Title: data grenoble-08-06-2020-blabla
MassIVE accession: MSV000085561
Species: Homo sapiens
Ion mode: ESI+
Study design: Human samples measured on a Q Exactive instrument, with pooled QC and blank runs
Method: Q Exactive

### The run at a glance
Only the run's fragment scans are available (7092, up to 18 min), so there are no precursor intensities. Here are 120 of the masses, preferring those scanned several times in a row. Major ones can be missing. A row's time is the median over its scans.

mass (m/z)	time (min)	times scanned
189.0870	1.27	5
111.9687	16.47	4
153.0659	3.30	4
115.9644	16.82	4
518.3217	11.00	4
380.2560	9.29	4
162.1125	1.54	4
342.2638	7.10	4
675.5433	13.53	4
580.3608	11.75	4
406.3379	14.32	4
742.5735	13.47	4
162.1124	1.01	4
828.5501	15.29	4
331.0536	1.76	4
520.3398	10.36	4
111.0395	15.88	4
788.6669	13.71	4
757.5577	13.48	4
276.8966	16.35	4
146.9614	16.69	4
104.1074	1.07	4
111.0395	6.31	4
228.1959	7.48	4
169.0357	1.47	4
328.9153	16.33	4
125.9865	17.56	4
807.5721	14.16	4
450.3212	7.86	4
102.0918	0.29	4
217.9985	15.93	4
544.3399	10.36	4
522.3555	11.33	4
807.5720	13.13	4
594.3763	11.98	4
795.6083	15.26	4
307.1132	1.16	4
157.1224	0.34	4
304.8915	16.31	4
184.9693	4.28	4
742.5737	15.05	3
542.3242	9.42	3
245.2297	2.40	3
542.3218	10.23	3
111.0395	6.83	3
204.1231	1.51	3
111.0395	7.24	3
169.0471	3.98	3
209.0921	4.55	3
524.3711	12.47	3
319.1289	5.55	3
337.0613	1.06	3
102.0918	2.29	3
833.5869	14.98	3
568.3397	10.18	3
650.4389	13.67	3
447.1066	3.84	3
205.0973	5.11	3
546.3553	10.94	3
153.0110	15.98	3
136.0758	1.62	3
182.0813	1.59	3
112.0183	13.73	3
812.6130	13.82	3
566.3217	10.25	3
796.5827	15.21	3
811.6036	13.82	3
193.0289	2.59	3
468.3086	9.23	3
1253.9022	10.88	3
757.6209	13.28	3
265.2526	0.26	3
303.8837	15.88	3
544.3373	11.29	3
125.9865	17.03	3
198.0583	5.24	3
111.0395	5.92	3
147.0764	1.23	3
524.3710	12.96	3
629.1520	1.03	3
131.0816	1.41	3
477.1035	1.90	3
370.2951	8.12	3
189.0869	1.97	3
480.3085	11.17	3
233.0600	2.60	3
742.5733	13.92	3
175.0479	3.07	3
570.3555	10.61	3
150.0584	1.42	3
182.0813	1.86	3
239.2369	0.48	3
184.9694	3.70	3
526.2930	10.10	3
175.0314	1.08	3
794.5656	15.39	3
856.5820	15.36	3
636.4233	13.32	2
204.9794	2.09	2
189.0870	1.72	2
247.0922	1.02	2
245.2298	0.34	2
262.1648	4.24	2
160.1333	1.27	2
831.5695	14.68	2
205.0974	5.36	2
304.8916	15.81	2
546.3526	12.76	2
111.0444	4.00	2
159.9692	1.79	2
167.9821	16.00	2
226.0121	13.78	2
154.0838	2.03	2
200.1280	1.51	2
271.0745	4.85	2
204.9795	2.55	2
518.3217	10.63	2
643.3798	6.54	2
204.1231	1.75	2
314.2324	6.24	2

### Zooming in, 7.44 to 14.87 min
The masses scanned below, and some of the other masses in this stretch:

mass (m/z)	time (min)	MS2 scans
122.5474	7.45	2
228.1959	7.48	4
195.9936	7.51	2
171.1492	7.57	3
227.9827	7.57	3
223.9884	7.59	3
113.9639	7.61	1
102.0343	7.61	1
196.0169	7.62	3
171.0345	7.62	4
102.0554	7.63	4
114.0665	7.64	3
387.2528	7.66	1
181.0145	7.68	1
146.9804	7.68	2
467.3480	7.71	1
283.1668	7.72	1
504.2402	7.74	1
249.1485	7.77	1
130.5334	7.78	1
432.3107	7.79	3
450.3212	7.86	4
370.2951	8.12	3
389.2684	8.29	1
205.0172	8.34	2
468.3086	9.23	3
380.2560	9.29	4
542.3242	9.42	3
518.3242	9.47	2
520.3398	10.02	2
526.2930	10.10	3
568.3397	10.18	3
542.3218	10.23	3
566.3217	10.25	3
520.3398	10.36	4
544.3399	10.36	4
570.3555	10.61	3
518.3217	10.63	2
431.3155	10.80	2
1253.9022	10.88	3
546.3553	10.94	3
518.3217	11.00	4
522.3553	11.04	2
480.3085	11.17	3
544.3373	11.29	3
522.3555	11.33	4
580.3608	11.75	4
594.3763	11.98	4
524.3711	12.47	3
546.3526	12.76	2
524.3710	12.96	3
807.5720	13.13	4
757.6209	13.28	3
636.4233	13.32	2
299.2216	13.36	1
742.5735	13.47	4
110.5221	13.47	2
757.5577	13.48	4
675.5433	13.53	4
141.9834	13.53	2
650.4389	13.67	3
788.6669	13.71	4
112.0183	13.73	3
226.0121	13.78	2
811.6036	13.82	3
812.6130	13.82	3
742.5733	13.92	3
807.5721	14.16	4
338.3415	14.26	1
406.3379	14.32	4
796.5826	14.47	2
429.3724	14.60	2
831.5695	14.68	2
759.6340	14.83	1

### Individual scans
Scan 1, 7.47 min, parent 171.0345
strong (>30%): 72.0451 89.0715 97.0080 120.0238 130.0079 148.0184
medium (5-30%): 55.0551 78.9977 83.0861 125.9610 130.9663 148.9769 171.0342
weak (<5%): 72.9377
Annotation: No confident match or formula.

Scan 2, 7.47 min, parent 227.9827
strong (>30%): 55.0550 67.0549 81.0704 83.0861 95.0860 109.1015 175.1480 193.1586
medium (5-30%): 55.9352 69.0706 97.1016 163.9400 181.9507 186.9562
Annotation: Reads as iron adduct ion (FeC6H8N2O4+). This scan alone may not settle the call.

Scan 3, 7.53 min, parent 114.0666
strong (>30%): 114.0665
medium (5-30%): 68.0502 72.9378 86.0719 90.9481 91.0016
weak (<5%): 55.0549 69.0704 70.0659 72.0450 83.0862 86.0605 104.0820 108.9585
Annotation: Ion formula probably C4H8N3O+. This spectrum alone may not be enough to confirm it.

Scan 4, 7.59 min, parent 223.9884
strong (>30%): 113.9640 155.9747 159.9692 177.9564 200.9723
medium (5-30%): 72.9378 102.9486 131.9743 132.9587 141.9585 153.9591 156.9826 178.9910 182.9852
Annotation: Likely inorganic or metal-containing ion.

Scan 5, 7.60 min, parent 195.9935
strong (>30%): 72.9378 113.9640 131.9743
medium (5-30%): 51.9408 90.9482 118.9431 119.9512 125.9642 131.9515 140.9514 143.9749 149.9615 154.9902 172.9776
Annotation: Likely inorganic or metal-containing ion.

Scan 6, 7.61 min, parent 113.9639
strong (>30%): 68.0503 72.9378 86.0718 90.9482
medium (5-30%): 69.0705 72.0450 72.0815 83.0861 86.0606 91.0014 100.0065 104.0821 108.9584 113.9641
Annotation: Reads as iron adduct ion (FeC2H4NO+).

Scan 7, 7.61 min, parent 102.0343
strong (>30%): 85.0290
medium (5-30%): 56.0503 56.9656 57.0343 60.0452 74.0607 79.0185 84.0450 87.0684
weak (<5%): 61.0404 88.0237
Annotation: No annotation.

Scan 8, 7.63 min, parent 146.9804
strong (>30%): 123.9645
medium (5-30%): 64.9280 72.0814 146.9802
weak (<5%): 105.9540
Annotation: Likely inorganic or metal-containing ion. This scan alone may not settle the call.

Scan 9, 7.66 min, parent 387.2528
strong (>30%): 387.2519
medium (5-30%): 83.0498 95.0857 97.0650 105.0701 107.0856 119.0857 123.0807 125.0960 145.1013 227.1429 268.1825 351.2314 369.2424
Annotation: Small ions: 145.1013 C11H13+, 123.0807 C8H11O+, 119.0857 C9H11+, 107.0856 C8H11+, 105.0701 C8H9+, 97.0650 C6H9O+, 95.0857 C7H11+, 83.0498 C5H7O+.

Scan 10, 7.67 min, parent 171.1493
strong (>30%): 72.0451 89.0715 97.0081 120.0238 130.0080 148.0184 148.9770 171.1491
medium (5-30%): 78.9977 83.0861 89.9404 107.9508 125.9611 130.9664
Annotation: Ion C9H19N2O+, likely [M+H]+ of C9H18N2O; structure open. Some main peaks are unassigned, so the spectrum may be mixed.

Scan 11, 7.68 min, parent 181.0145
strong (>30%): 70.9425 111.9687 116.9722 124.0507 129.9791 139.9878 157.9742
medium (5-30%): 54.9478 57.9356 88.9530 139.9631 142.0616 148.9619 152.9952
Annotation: Likely inorganic or metal-containing ion.

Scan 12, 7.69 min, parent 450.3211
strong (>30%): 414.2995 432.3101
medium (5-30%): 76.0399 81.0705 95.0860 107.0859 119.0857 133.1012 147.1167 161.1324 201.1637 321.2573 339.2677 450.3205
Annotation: The ion is C26H44NO5+.

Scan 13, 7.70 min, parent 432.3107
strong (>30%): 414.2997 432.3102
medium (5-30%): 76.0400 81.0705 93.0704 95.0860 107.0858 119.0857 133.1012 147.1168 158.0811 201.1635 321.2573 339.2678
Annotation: The ion is C26H42NO4+.

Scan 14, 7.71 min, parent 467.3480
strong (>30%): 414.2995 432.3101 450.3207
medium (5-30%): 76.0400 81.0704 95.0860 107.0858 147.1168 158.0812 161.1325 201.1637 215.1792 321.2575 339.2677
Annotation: The ion is C26H47N2O5+.

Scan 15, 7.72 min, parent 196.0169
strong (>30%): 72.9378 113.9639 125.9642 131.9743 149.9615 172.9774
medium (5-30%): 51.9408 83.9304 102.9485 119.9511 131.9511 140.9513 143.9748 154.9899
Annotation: Likely inorganic or metal-containing ion.

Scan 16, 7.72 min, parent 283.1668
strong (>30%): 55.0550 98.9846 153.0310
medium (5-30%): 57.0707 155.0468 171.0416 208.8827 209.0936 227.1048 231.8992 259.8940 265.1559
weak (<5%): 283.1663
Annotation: Ion C12H28O5P+, likely [M+H]+ of C12H27O5P; structure open. Class: Organic phosphoric acids and derivatives.
Ranked candidates for C12H27O5P [M+H]+: dibutyl 3-hydroxybutyl phosphate, CCCCOP(=O)(OCCCC)OCCC(C)O, p=0.07; CCCCOP(=O)(OCCCC)OCC(O)CC (in silico), p=0.04; something else, p=0.89
Fragment ions: 283.1663 precursor; 227.1048 C8H20O5P+ (loss of C4H8); 209.0936 C8H18O4P+ (loss of C4H10O); 171.0416 C4H12O5P+; 155.0468 C4H12O4P+; 153.0310 C4H10O4P+; 98.9846 H4O4P+; 57.0707 C4H9+; 55.0550 C4H7+

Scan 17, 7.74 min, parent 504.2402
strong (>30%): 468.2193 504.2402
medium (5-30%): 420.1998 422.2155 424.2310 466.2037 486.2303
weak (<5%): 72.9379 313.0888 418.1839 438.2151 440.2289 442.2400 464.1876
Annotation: Ranked ion formulas (unconfirmed): C18H38N3O13+, score 0.25.

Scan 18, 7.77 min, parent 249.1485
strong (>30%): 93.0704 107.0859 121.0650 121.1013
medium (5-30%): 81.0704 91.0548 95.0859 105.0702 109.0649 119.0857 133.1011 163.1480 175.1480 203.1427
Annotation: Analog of Allethrin (C=CCC1=C(C)C(OC(=O)C2C(C=C(C)C)C2(C)C)CC1=O); mass difference -54.0470, -C4H6. 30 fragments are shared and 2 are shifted. Formula C15H20O3, [M+H]+. The formula is firmer than the structure.
Fragment ions: 133.1011 C10H13+; 121.1013 C9H13+; 121.0650 C8H9O+; 119.0857 C9H11+; 109.0649 C7H9O+; 107.0859 C8H11+; 105.0702 C8H9+; 95.0859 C7H11+; 93.0704 C7H9+; 91.0548 C7H7+; 81.0704 C6H9+

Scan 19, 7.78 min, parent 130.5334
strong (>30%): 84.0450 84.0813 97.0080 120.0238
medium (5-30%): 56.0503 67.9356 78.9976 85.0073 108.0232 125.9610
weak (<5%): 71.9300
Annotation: Unassigned.

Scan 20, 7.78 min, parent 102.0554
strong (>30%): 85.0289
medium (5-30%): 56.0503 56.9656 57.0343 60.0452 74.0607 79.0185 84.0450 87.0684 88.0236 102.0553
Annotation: Ion C4H8NO2+, likely [M+H]+ of C4H7NO2; structure open.
Ranked candidates for C4H7NO2 [M+H]+: Acetoacetamide, CC(=O)CC(N)=O, p=0.27; something else, p=0.73
Fragment ions: 102.0553 precursor; 85.0289 C4H5O2+ (loss of NH3); 84.0450 C4H6NO+ (loss of H2O); 74.0607 C3H8NO+ (loss of CO); 60.0452 C2H6NO+ (loss of C2H2O); 57.0343 C3H5O+ (loss of CH3NO); 56.0503 C3H6N+ (loss of CH2O2)

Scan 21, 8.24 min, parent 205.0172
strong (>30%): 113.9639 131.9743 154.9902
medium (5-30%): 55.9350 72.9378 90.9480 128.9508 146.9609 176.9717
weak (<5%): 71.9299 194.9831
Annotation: Likely inorganic or metal-containing ion.

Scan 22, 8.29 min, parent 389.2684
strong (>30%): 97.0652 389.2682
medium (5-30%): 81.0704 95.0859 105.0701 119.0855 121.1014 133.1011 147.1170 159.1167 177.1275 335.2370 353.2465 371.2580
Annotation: [M+H]+ of C24H36O4; probably 7alpha-hydroxy-3-oxochol-4-en-24-oate, CC(CCC(=O)O)C1CCC2C3C(O)CC4=CC(=O)CCC4(C)C3CCC12C or a near isomer.
Ranked candidates for C24H36O4 [M+H]+: 7alpha-hydroxy-3-oxochol-4-en-24-oate, CC(CCC(=O)O)C1CCC2C3C(O)CC4=CC(=O)CCC4(C)C3CCC12C, p=0.42; 6beta-Hydroxy-3-oxochol-4-en-24-oic Acid, CC(CCC(=O)O)C1CCC2C3CC(O)C4=CC(=O)CCC4(C)C3CCC12C, p=0.05; CC(CCC(=O)O)C1CCC2C3CCC4=CC(=O)CCC4(C)C3(O)CCC12C, p=0.04; something else, p=0.49
Fragment ions: 389.2682 precursor; 177.1275 C12H17O+; 159.1167 C12H15+; 147.1170 C11H15+; 133.1011 C10H13+; 121.1014 C9H13+; 119.0855 C9H11+; 105.0701 C8H9+; 97.0652 C6H9O+; 95.0859 C7H11+; 81.0704 C6H9+

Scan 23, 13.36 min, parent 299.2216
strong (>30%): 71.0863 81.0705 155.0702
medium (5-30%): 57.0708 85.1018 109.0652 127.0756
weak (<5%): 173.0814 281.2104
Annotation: Ion C17H31O4+, likely [M+H]+ of C17H30O4; structure open.
Ranked candidates for C17H30O4 [M+H]+: 2-(7-methyloctoxycarbonyl)cyclohexane-1-carboxylic acid, CC(C)CCCCCCOC(=O)C1CCCCC1C(=O)O (in silico), p=0.07; Mono-isononyl-cyclohexane-1,2-dicarboxylate, CCCCC(C)CCCOC(=O)C1CCCCC1C(=O)O, p=0.05; something else, p=0.88
Fragment ions: 173.0814 C8H13O4+; 155.0702 C8H11O3+; 127.0756 C7H11O2+; 109.0652 C7H9O+; 85.1018 C6H13+; 81.0705 C6H9+; 71.0863 C5H11+; 57.0708 C4H9+

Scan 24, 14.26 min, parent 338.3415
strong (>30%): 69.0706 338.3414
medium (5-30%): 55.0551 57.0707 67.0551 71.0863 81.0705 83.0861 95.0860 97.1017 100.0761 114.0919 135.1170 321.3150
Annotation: Tentatively the lipid FA 22:1 amide (C22H43NO, [M+H]+).
Fragment ions: 338.3414 precursor; 135.1170 C10H15+; 114.0919 C6H12NO+; 100.0761 C5H10NO+; 97.1017 C7H13+; 95.0860 C7H11+; 83.0861 C6H11+; 81.0705 C6H9+; 71.0863 C5H11+; 69.0706 C5H9+; 67.0551 C5H7+; 57.0707 C4H9+; 55.0551 C4H7+

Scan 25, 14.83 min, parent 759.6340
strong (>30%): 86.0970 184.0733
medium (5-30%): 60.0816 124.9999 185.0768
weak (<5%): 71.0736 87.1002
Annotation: Lipid SM 38:1;O2 (C43H87N2O6P, [M+H]+); chains and positions are not fixed.
Fragment ions: 184.0733 C5H15NO4P+; 124.9999 C2H6O4P+; 86.0970 C5H12N+; 60.0816 C3H10N+

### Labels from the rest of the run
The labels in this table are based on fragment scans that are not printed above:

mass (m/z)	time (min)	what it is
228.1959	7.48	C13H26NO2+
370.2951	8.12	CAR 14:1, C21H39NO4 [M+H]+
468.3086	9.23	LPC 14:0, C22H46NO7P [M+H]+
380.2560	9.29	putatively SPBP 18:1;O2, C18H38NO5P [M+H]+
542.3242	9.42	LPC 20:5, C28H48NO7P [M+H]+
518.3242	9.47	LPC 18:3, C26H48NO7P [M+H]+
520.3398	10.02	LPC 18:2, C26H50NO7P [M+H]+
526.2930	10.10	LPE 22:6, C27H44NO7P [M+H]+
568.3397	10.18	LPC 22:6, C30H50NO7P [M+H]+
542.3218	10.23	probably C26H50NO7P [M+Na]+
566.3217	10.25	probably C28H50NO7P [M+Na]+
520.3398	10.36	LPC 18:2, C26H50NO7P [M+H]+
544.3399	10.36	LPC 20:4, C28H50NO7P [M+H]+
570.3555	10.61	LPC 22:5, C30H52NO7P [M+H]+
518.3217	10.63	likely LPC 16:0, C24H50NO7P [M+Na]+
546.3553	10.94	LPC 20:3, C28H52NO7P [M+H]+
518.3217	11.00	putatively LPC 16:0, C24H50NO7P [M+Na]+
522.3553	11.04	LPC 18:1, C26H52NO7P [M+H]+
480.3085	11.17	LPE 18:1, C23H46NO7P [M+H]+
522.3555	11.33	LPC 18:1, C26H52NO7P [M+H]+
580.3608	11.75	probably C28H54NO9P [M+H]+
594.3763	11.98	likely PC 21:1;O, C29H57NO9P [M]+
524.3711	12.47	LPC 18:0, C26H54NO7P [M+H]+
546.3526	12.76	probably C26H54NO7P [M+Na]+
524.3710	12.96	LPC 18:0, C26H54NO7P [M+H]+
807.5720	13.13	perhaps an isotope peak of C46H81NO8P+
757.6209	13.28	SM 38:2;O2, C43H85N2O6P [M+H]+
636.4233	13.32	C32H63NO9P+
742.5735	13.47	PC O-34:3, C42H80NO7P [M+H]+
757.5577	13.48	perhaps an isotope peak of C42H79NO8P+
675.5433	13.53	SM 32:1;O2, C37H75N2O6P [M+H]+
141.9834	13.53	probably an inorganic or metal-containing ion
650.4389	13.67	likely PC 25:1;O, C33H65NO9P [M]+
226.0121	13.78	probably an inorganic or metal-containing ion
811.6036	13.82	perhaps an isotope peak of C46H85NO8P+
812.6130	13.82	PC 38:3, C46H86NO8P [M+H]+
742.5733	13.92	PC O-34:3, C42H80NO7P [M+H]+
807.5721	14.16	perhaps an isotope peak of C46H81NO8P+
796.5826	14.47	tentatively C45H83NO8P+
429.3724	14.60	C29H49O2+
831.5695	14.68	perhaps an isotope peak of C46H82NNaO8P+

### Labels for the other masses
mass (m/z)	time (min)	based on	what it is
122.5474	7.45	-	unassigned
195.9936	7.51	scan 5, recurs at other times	probably an inorganic or metal-containing ion (perhaps background, or a peak's tail)
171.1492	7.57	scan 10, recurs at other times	probably C9H18N2O [M+H]+ (the spectrum may be mixed) (perhaps background, or a peak's tail)
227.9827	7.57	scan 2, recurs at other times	probably an iron adduct ion (perhaps background, or a peak's tail)
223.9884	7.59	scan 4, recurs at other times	probably an inorganic or metal-containing ion (perhaps background, or a peak's tail)
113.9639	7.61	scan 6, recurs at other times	probably an iron adduct ion (perhaps background, or a peak's tail)
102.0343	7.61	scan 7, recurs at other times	unassigned (perhaps background, or a peak's tail)
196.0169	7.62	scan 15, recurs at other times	probably an inorganic or metal-containing ion (perhaps background, or a peak's tail)
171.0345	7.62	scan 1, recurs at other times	unassigned (perhaps background, or a peak's tail)
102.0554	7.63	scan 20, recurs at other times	probably C4H7NO2 [M+H]+ (perhaps background, or a peak's tail)
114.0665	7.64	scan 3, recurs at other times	tentatively C4H8N3O+ (perhaps background, or a peak's tail)
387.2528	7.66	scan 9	unassigned
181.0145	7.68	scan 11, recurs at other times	probably an inorganic or metal-containing ion (perhaps background, or a peak's tail)
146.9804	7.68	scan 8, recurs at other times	probably an inorganic or metal-containing ion (perhaps background, or a peak's tail)
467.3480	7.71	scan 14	probably C26H47N2O5+
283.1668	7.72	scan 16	probably C12H27O5P [M+H]+
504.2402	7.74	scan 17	unassigned
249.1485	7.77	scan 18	probably C15H20O3 [M+H]+
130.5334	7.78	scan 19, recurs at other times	unassigned (perhaps background, or a peak's tail)
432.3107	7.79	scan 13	probably C26H42NO4+
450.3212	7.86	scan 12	probably C26H44NO5+
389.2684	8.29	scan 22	likely 7alpha-hydroxy-3-oxochol-4-en-24-oate or an isomer, C24H36O4 [M+H]+
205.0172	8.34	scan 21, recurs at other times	probably an inorganic or metal-containing ion (perhaps background, or a peak's tail)
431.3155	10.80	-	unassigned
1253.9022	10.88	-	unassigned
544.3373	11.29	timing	probably [M+Na]+ of the molecule that gives 522.3555 (LPC 18:1)
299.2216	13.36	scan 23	probably C17H30O4 [M+H]+
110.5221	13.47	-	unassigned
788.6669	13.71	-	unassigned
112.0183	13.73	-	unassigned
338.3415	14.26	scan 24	tentatively FA 22:1 amide, C22H43NO [M+H]+, usually a lab contaminant
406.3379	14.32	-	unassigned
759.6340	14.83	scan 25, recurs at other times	SM 38:1;O2, C43H87N2O6P [M+H]+ (perhaps background, or a peak's tail)

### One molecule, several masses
- At 11.33 min, 2 masses probably come from one molecule, LPC 18:1 (C26H52NO7P): 522.3555 [M+H]+ and 544.3373 [M+Na]+.